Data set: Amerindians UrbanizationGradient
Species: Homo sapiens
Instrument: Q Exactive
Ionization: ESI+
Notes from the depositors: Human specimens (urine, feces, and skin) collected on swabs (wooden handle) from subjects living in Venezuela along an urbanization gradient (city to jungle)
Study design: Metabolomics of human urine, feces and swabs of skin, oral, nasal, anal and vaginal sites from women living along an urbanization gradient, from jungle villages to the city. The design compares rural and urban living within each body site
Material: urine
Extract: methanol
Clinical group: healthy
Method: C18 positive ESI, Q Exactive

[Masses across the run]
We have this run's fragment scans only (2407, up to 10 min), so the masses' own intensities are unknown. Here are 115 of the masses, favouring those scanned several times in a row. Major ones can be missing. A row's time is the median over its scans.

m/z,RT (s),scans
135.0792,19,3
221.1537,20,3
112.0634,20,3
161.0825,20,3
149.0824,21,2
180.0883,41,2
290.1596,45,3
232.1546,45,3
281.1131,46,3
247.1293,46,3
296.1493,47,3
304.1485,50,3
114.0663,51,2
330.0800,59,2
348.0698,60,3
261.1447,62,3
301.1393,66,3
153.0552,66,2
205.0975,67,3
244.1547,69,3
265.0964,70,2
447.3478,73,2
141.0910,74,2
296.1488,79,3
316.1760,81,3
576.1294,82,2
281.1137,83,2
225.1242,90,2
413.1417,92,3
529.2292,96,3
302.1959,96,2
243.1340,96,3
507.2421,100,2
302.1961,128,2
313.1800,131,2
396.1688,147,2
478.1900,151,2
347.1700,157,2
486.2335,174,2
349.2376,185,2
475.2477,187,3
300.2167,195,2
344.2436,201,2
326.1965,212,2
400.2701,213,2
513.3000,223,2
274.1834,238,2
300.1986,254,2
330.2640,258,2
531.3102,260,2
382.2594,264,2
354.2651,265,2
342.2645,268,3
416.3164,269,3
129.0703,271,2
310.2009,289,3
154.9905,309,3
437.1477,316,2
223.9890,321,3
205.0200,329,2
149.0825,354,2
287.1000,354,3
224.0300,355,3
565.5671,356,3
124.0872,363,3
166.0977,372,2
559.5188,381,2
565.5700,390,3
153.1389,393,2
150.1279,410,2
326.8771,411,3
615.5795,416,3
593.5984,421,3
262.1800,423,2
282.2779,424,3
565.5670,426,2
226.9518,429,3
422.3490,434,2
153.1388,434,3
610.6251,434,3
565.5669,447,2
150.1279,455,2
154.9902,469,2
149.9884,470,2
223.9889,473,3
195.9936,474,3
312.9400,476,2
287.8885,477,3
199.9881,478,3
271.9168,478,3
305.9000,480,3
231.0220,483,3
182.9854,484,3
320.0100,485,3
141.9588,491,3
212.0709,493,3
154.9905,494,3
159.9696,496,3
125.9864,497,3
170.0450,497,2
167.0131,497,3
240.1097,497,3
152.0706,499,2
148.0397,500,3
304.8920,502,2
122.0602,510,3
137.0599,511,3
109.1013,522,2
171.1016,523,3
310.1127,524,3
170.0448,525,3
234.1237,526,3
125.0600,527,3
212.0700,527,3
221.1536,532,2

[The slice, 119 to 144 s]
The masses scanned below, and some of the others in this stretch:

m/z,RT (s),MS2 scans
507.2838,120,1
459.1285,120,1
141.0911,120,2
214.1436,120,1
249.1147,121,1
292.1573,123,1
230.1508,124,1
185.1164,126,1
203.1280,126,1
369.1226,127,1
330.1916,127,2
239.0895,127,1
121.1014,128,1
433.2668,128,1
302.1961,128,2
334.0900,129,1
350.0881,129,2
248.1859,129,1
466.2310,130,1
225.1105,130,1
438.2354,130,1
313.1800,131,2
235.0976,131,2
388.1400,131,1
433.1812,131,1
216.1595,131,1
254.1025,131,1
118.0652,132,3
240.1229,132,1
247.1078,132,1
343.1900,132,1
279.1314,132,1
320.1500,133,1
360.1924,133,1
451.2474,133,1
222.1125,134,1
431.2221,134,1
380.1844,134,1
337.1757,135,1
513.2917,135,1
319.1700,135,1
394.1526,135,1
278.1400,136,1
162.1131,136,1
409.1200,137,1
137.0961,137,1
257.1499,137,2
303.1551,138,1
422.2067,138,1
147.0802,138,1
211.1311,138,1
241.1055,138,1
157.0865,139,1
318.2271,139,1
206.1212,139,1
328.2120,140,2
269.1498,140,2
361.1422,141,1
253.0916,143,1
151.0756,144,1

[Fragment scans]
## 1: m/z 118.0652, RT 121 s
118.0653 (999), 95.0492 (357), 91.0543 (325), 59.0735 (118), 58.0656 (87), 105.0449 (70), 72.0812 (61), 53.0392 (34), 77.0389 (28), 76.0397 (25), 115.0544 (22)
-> The ion is C8H8N+.

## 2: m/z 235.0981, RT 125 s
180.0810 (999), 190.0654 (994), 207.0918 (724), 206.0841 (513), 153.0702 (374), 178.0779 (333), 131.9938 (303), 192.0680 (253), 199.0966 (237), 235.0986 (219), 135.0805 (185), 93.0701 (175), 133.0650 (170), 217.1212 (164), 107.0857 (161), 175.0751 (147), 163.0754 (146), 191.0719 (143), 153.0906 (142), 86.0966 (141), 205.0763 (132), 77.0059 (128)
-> Ion C14H11N4+, likely [M+H]+ of C14H10N4; structure open.

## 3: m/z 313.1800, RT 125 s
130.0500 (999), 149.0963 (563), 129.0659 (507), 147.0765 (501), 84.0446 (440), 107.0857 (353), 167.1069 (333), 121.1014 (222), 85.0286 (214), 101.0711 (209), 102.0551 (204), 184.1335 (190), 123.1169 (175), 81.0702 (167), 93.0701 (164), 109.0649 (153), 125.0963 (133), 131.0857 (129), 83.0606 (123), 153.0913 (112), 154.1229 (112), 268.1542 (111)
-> Fragments with one fitting formula: 154.1229 C9H16NO+, 149.0963 C10H13O+, 131.0857 C10H11+, 125.0963 C8H13O+, 123.1169 C9H15+, 121.1014 C9H13+, 107.0857 C8H11+, 102.0551 C4H8NO2+, 101.0711 C4H9N2O+, 93.0701 C7H9+, 85.0286 C4H5O2+, 84.0446 C4H6NO+, 83.0606 C4H7N2+, 81.0702 C6H9+. Possible markers: 84.0446 (glutamate or glutamine fragment).

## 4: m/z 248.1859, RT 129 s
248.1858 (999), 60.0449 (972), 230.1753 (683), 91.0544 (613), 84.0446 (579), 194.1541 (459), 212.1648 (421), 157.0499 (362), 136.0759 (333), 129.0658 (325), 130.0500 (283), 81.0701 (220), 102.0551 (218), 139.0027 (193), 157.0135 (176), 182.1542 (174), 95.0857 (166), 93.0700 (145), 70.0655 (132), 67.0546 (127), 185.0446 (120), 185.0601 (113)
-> Tentatively the lipid SPB 12:1;O4 (C12H25NO4, [M+H]+). (p = 0.56).
Annotated peaks: 60.0449 C2H6NO+ (C10H20O3 lost); 67.0546 C5H7+; 70.0655 C4H8N+ (C8H18O4 lost); 81.0701 C6H9+; 84.0446 C4H6NO+; 91.0544 C7H7+; 93.0700 C7H9+; 95.0857 C7H11+; 102.0551 C4H8NO2+ (C8H18O2 lost); 130.0500 C5H8NO3+; 136.0759 C8H10NO+; 182.1542 C11H20NO+; 194.1541 C12H20NO+ (3 H2O lost); 212.1648 C12H22NO2+ (2 H2O lost); 230.1753 C12H24NO3+ (H2O lost); 248.1858 C12H26NO4+ (precursor)

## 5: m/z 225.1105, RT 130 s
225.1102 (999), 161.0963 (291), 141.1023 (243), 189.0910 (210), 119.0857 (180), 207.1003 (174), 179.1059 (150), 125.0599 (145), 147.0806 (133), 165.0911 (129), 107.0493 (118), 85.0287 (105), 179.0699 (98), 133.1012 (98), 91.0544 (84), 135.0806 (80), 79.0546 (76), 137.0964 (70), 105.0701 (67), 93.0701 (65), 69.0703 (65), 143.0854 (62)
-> Ion formula probably C10H18NaO4+. A better scan would help confirm this. (p = 0.71).
Annotated peaks: 69.0703 C5H9+ (C5H9NaO4 lost); 79.0546 C6H7+; 85.0287 C4H5O2+ (C6H13NaO2 lost); 91.0544 C7H7+; 93.0701 C7H9+; 105.0701 C8H9+; 107.0493 C7H7O+; 119.0857 C9H11+; 125.0599 C7H9O2+; 133.1012 C10H13+; 135.0806 C9H11O+; 137.0964 C9H13O+; 147.0806 C10H11O+; 165.0911 C10H13O2+; 207.1003 C10H16NaO3+ (H2O lost); 225.1102 C10H18NaO4+ (precursor)

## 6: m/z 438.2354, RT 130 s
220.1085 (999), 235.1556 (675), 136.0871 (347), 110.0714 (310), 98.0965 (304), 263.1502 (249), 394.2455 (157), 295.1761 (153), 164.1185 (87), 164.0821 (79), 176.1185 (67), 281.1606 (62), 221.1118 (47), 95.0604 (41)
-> Mass differences fit CO2 to 394.2455, C8H13NO5 to 235.1556. Fragments with one fitting formula: 164.1185 C9H14N3+, 136.0871 C7H10N3+, 110.0714 C5H8N3+, 98.0965 C6H12N+. Possible markers: 110.0714 (histidine immonium). Formula candidates: C20H32N5O6+ 0.17.

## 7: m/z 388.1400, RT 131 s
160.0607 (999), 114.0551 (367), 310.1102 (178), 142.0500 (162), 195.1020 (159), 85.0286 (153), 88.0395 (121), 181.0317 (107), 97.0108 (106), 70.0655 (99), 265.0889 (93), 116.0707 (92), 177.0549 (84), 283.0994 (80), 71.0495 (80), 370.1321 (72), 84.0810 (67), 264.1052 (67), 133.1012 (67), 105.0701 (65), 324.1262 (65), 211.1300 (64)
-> Ion C17H26NO7S+, likely [M+H]+ of C17H25NO7S; structure open. (p = 0.88). Likely class: Carboxylic acids and derivatives.
Annotated peaks: 70.0655 C4H8N+; 71.0495 C4H7O+; 84.0810 C5H10N+; 85.0286 C4H5O2+; 88.0395 C3H6NO2+; 97.0108 C5H5S+; 105.0701 C8H9+; 114.0551 C5H8NO2+; 116.0707 C5H10NO2+; 133.1012 C10H13+; 142.0500 C6H8NO3+; 160.0607 C6H10NO4+; 177.0549 C10H9O3+; 181.0317 C9H9O2S+; 195.1020 C11H15O3+ (C6H11NO4S lost); 264.1052 C14H18NO2S+ (C3H8O5 lost); 265.0889 C14H17O3S+ (C3H9NO4 lost); 283.0994 C14H19O4S+ (C3H7NO3 lost); 310.1102 C15H20NO4S+ (C2H6O3 lost); 324.1262 C16H22NO4S+ (CH2O2 + H2O lost); 370.1321 C17H24NO6S+ (H2O lost)

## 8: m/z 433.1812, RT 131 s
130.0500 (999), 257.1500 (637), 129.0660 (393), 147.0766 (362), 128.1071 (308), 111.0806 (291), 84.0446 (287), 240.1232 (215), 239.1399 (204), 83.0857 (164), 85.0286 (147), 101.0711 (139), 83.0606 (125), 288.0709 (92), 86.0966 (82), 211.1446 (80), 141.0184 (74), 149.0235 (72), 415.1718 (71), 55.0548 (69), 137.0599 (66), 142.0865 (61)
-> Ion C18H29N2O10+, likely [M+H]+ of C18H28N2O10; structure open. (p = 0.95).
Annotated peaks: 55.0548 C4H7+; 83.0606 C4H7N2+; 83.0857 C6H11+; 84.0446 C4H6NO+; 85.0286 C4H5O2+; 86.0966 C5H12N+; 101.0711 C4H9N2O+; 111.0806 C7H11O+; 128.1071 C7H14NO+; 129.0660 C5H9N2O2+; 130.0500 C5H8NO3+; 137.0599 C8H9O2+; 141.0184 C6H5O4+; 142.0865 C7H12NO2+; 147.0766 C5H11N2O3+; 149.0235 C8H5O3+; 211.1446 C11H19N2O2+; 239.1399 C12H19N2O3+ (C6H10O7 lost); 240.1232 C12H18NO4+ (C6H11NO6 lost); 257.1500 C12H21N2O4+ (C6H8O6 lost); 288.0709 C11H14NO8+ (C7H15NO2 lost); 415.1718 C18H27N2O9+ (H2O lost)

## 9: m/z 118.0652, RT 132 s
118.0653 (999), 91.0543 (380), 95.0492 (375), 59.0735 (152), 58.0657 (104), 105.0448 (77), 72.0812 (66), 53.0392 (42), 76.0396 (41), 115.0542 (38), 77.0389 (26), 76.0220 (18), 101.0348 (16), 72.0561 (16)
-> The ion is C8H8N+.

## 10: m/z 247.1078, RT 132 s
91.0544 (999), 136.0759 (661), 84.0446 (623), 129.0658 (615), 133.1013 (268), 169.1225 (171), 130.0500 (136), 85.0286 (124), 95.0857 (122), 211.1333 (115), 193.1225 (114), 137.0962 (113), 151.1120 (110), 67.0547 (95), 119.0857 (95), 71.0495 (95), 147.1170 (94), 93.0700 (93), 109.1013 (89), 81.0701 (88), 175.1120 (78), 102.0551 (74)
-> Ion C13H15N2O3+, likely [M+H]+ of C13H14N2O3; structure open. (p = 0.84).
Candidates, with the chance of each: 26% Antineoplaston A10, O=C1CCC(NC(=O)Cc2ccccc2)C(=O)N1 as [M+H]+; 26% Phenylacetylglutamine, NC(=O)CCC(NC(=O)Cc1ccccc1)C(=O)O as [M+H-H2O]+; 48% other
Annotated peaks: 67.0547 C5H7+ (C8H8N2O3 lost); 71.0495 C4H7O+ (C9H8N2O2 lost); 81.0701 C6H9+ (C7H6N2O3 lost); 84.0446 C4H6NO+ (C9H9NO2 lost); 85.0286 C4H5O2+ (C9H10N2O lost); 91.0544 C7H7+ (C6H8N2O3 lost); 93.0700 C7H9+ (C6H6N2O3 lost); 95.0857 C7H11+ (C6H4N2O3 lost); 102.0551 C4H8NO2+ (C9H7NO lost); 119.0857 C9H11+ (C4H4N2O3 lost); 129.0658 C5H9N2O2+ (C8H6O lost); 130.0500 C5H8NO3+ (C8H7N lost); 133.1013 C10H13+ (C3H2N2O3 lost); 136.0759 C8H10NO+ (C5H5NO2 lost); 137.0962 C9H13O+ (C4H2N2O2 lost); 147.1170 C11H15+ (C2N2O3 lost); 151.1120 C10H15O+ (C3N2O2 lost); 175.1120 C12H15O+ (CN2O2 lost)

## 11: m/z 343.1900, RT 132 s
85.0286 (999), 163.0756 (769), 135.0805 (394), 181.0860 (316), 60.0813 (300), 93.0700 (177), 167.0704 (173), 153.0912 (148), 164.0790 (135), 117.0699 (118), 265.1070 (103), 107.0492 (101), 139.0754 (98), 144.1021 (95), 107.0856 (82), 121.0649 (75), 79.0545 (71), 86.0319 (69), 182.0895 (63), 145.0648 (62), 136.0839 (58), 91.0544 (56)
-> Fragments with one fitting formula: 117.0699 C9H9+, 107.0856 C8H11+, 93.0700 C7H9+, 91.0544 C7H7+, 85.0286 C4H5O2+, 79.0545 C6H7+, 60.0813 C3H10N+. Possible markers: 85.0286 (the acylcarnitine marker).

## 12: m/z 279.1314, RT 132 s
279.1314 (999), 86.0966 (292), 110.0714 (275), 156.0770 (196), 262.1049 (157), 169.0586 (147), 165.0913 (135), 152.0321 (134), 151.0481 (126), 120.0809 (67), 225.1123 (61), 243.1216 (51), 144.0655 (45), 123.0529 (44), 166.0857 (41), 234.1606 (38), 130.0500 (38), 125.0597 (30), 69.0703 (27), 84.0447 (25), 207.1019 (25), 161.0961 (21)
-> Ion C12H20N2NaO4+, likely [M+Na]+ of C12H20N2O4; structure open. (p = 0.98).
Annotated peaks: 69.0703 C5H9+; 84.0447 C4H6NO+ (C8H14NNaO3 lost); 86.0966 C5H12N+ (C7H8NNaO4 lost); 120.0809 C8H10N+ (C4H10NNaO4 lost); 123.0529 C4H8N2NaO+ (C8H12O3 lost); 125.0597 C7H9O2+ (C5H11N2NaO2 lost); 130.0500 C5H8NO3+ (C7H12NNaO lost); 144.0655 C6H10NO3+ (C6H10NNaO lost); 151.0481 C5H8N2NaO2+ (C7H12O2 lost); 152.0321 C5H7NNaO3+ (C7H13NO lost); 161.0961 C11H13O+; 165.0913 C10H13O2+ (C2H7N2NaO2 lost); 166.0857 C9H12NO2+ (C3H8NNaO2 lost); 169.0586 C5H10N2NaO3+ (C7H10O lost); 207.1019 C12H15O3+; 225.1123 C12H17O4+ (H3N2Na lost); 262.1049 C12H17NNaO4+ (NH3 lost); 279.1314 C12H20N2NaO4+ (precursor)

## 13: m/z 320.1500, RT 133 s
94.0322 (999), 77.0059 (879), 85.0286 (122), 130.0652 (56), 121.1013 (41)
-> Ion formula probably C17H22NO5+. This ion alone may not settle the call. Some main peaks are unassigned, so the spectrum may be mixed.

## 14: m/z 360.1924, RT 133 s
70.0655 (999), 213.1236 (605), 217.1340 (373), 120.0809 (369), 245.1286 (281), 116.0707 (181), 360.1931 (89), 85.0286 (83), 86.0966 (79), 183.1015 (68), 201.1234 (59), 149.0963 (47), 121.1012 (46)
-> Likely Phe-Pro-Pro, NC(Cc1ccccc1)C(=O)N1CCCC1C(=O)N1CCCC1C(=O)O or a close isomer (C19H25N3O4, [M+H]+). (p = 0.75).
Annotated peaks: 70.0655 C4H8N+; 85.0286 C4H5O2+; 86.0966 C5H12N+; 116.0707 C5H10NO2+; 120.0809 C8H10N+; 121.1012 C9H13+; 149.0963 C10H13O+; 183.1015 C10H15O3+ (C9H11N3O lost); 201.1234 C9H17N2O3+ (C10H9NO lost); 213.1236 C10H17N2O3+ (C9H9NO lost); 217.1340 C13H17N2O+ (C6H9NO3 lost); 245.1286 C14H17N2O2+ (C5H9NO2 lost); 360.1931 C19H26N3O4+ (precursor)

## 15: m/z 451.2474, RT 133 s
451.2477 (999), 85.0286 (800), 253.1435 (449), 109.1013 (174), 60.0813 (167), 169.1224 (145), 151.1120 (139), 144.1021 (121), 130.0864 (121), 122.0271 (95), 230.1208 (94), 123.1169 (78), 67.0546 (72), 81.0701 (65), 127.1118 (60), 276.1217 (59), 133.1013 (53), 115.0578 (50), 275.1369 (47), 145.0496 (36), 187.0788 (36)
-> Fragments with one fitting formula: 151.1120 C10H15O+, 133.1013 C10H13+, 123.1169 C9H15+, 109.1013 C8H13+, 85.0286 C4H5O2+, 81.0701 C6H9+, 67.0546 C5H7+, 60.0813 C3H10N+. Possible markers: 85.0286 (the acylcarnitine marker). Formula candidates: C20H39N2O7S+ 0.09.

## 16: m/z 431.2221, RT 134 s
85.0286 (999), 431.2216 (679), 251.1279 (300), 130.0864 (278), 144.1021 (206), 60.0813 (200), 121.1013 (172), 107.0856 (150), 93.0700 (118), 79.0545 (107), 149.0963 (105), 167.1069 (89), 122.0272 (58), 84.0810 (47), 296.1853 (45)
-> Ion formula probably C20H35N2O6S+. (p = 0.59).
Annotated peaks: 60.0813 C3H10N+; 79.0545 C6H7+; 84.0810 C5H10N+; 85.0286 C4H5O2+; 93.0700 C7H9+; 107.0856 C8H11+; 121.1013 C9H13+; 122.0272 C3H8NO2S+; 130.0864 C6H12NO2+; 144.1021 C7H14NO2+; 149.0963 C10H13O+; 167.1069 C10H15O2+; 251.1279 C14H19O4+ (C6H16N2O2S lost); 296.1853 C16H26NO4+ (C4H9NO2S lost); 431.2216 C20H35N2O6S+ (precursor)

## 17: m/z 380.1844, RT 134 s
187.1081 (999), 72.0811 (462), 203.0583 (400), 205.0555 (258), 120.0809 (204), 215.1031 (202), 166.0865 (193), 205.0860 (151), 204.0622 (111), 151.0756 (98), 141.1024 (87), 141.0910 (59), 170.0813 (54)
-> [M+H]+ of C18H25N3O6; a weak lead is Asp-Val-Phe, CC(C)C(NC(=O)C(N)CC(=O)O)C(=O)NC(Cc1ccccc1)C(=O)O or something close to it. (p = 0.52).
Candidates for C18H25N3O6 [M+H]+, with the chance of each: 29% Asp-Val-Phe, CC(C)C(NC(=O)C(N)CC(=O)O)C(=O)NC(Cc1ccccc1)C(=O)O; 71% other
Annotated peaks: 72.0811 C4H10N+; 120.0809 C8H10N+; 141.0910 C8H13O2+; 141.1024 C7H13N2O+; 151.0756 C9H11O2+; 166.0865 C9H12NO2+; 170.0813 C8H12NO3+; 187.1081 C8H15N2O3+ (C10H11NO3 lost); 203.0583 C11H9NO3+•; 205.0860 C12H13O3+ (C6H13N3O3 lost); 215.1031 C9H15N2O4+ (C9H11NO2 lost)

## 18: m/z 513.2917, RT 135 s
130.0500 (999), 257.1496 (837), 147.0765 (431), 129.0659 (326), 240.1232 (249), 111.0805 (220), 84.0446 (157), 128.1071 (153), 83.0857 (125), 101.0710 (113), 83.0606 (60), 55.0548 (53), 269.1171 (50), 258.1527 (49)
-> Appears at about the same time as scan 12, and the two masses fit one molecule, C12H20N2O4, as [M+Na]+ there and [2M+H]+ here. So this ion is probably C24H41N4O8+.
Annotated peaks: 55.0548 C4H7+; 83.0606 C4H7N2+; 83.0857 C6H11+; 84.0446 C4H6NO+; 101.0710 C4H9N2O+; 111.0805 C7H11O+; 128.1071 C7H14NO+; 129.0659 C5H9N2O2+; 130.0500 C5H8NO3+; 147.0765 C5H11N2O3+; 240.1232 C12H18NO4+; 257.1496 C12H21N2O4+; 269.1171 C17H17O3+

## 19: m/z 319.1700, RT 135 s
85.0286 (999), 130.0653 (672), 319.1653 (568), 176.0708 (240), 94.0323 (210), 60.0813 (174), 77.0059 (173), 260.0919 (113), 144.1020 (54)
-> Fragments with one fitting formula: 130.0653 C9H8N+, 85.0286 C4H5O2+, 60.0813 C3H10N+. Possible markers: 130.0653 (indole methylene), 85.0286 (the acylcarnitine marker).

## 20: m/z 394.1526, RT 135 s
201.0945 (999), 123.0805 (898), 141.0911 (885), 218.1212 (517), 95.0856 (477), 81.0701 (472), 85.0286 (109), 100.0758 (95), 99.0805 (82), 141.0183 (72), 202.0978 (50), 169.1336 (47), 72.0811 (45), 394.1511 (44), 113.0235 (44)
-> Mass differences fit C6H8O6 to 218.1212. Fragments with one fitting formula: 95.0856 C7H11+, 85.0286 C4H5O2+, 81.0701 C6H9+.

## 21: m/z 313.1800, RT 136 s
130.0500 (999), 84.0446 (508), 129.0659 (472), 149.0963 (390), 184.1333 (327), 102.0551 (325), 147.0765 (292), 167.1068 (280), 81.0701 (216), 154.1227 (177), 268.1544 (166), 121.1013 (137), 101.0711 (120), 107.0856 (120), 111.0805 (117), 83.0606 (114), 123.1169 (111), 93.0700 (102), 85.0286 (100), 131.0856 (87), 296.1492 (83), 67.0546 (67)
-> Fragments with one fitting formula: 131.0856 C10H11+, 123.1169 C9H15+, 121.1013 C9H13+, 107.0856 C8H11+, 102.0551 C4H8NO2+, 101.0711 C4H9N2O+, 93.0700 C7H9+, 85.0286 C4H5O2+, 84.0446 C4H6NO+, 83.0606 C4H7N2+, 81.0701 C6H9+, 67.0546 C5H7+. Possible markers: 84.0446 (glutamate or glutamine fragment).

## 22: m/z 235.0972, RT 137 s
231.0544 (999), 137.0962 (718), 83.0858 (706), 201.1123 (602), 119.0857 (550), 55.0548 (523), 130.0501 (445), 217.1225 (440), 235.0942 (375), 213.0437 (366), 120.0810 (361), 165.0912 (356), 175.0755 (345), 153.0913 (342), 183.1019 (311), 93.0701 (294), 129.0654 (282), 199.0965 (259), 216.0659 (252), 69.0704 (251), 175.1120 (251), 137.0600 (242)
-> Mass differences fit C2H4O2 to 175.0755. Fragments with one fitting formula: 119.0857 C9H11+, 93.0701 C7H9+, 83.0858 C6H11+, 69.0704 C5H9+, 55.0548 C4H7+.

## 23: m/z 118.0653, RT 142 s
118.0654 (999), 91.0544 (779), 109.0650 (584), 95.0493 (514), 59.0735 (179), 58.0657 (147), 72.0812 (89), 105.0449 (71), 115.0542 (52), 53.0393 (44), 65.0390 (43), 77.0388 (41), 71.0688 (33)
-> The ion is C8H8N+. May be an in-source fragment.

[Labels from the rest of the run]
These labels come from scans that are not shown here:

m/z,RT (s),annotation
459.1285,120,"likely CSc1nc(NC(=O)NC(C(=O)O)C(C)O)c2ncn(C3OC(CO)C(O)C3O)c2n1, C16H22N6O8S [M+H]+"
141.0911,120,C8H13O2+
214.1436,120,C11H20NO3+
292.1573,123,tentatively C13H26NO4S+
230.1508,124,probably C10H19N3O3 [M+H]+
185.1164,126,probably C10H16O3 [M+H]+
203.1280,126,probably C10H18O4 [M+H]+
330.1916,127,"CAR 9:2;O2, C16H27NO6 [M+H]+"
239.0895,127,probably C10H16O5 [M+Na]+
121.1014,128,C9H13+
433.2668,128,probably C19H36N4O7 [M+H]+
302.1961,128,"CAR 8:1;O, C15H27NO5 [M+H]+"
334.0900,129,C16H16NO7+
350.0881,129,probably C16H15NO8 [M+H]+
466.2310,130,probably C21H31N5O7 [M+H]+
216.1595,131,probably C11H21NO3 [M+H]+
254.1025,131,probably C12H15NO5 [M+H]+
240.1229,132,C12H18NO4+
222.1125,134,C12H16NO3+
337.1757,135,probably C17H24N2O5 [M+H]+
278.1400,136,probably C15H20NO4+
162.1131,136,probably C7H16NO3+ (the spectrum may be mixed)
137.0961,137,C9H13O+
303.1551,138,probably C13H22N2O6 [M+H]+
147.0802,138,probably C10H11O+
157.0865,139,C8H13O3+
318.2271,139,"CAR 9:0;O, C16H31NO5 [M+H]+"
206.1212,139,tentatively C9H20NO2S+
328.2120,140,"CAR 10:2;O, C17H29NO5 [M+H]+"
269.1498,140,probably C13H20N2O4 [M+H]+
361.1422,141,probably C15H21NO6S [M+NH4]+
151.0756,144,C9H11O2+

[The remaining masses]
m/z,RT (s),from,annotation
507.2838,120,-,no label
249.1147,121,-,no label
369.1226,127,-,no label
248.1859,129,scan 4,"tentatively SPB 12:1;O4, C12H25NO4 [M+H]+"
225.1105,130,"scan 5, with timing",probably [M+Na]+ of the molecule that gives 203.1280 (C10H18O4)
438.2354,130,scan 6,no label
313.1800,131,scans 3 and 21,no label
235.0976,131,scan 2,probably C14H10N4 [M+H]+
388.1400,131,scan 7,probably C17H25NO7S [M+H]+
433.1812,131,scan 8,probably C18H28N2O10 [M+H]+
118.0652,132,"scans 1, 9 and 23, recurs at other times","probably C8H8N+ (perhaps background, or a peak's tail)"
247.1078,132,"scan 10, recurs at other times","probably C13H14N2O3 [M+H]+ (perhaps background, or a peak's tail)"
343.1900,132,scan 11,no label
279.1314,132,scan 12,probably C12H20N2O4 [M+Na]+
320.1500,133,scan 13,tentatively C17H22NO5+ (the spectrum may be mixed)
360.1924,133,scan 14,"likely Phe-Pro-Pro or an isomer, C19H25N3O4 [M+H]+"
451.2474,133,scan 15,no label
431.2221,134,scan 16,tentatively C20H35N2O6S+
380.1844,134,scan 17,"tentatively Asp-Val-Phe or an isomer, C18H25N3O6 [M+H]+"
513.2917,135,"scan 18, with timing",probably [2M+H]+ of the molecule that gives 279.1314 (C12H20N2O4)
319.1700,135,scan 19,no label
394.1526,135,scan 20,no label
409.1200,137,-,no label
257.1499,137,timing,probably [M+H]+ of the molecule that gives 279.1314 (C12H20N2O4)
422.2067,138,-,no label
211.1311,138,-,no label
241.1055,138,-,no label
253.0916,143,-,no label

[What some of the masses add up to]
- At 126 s, 2 masses probably come from one molecule, C10H18O4: 203.1280 [M+H]+ and 225.1105 [M+Na]+.
- At 132 s, 3 masses probably come from one molecule, C12H20N2O4: 279.1314 [M+Na]+, 257.1499 [M+H]+ and 513.2917 [2M+H]+.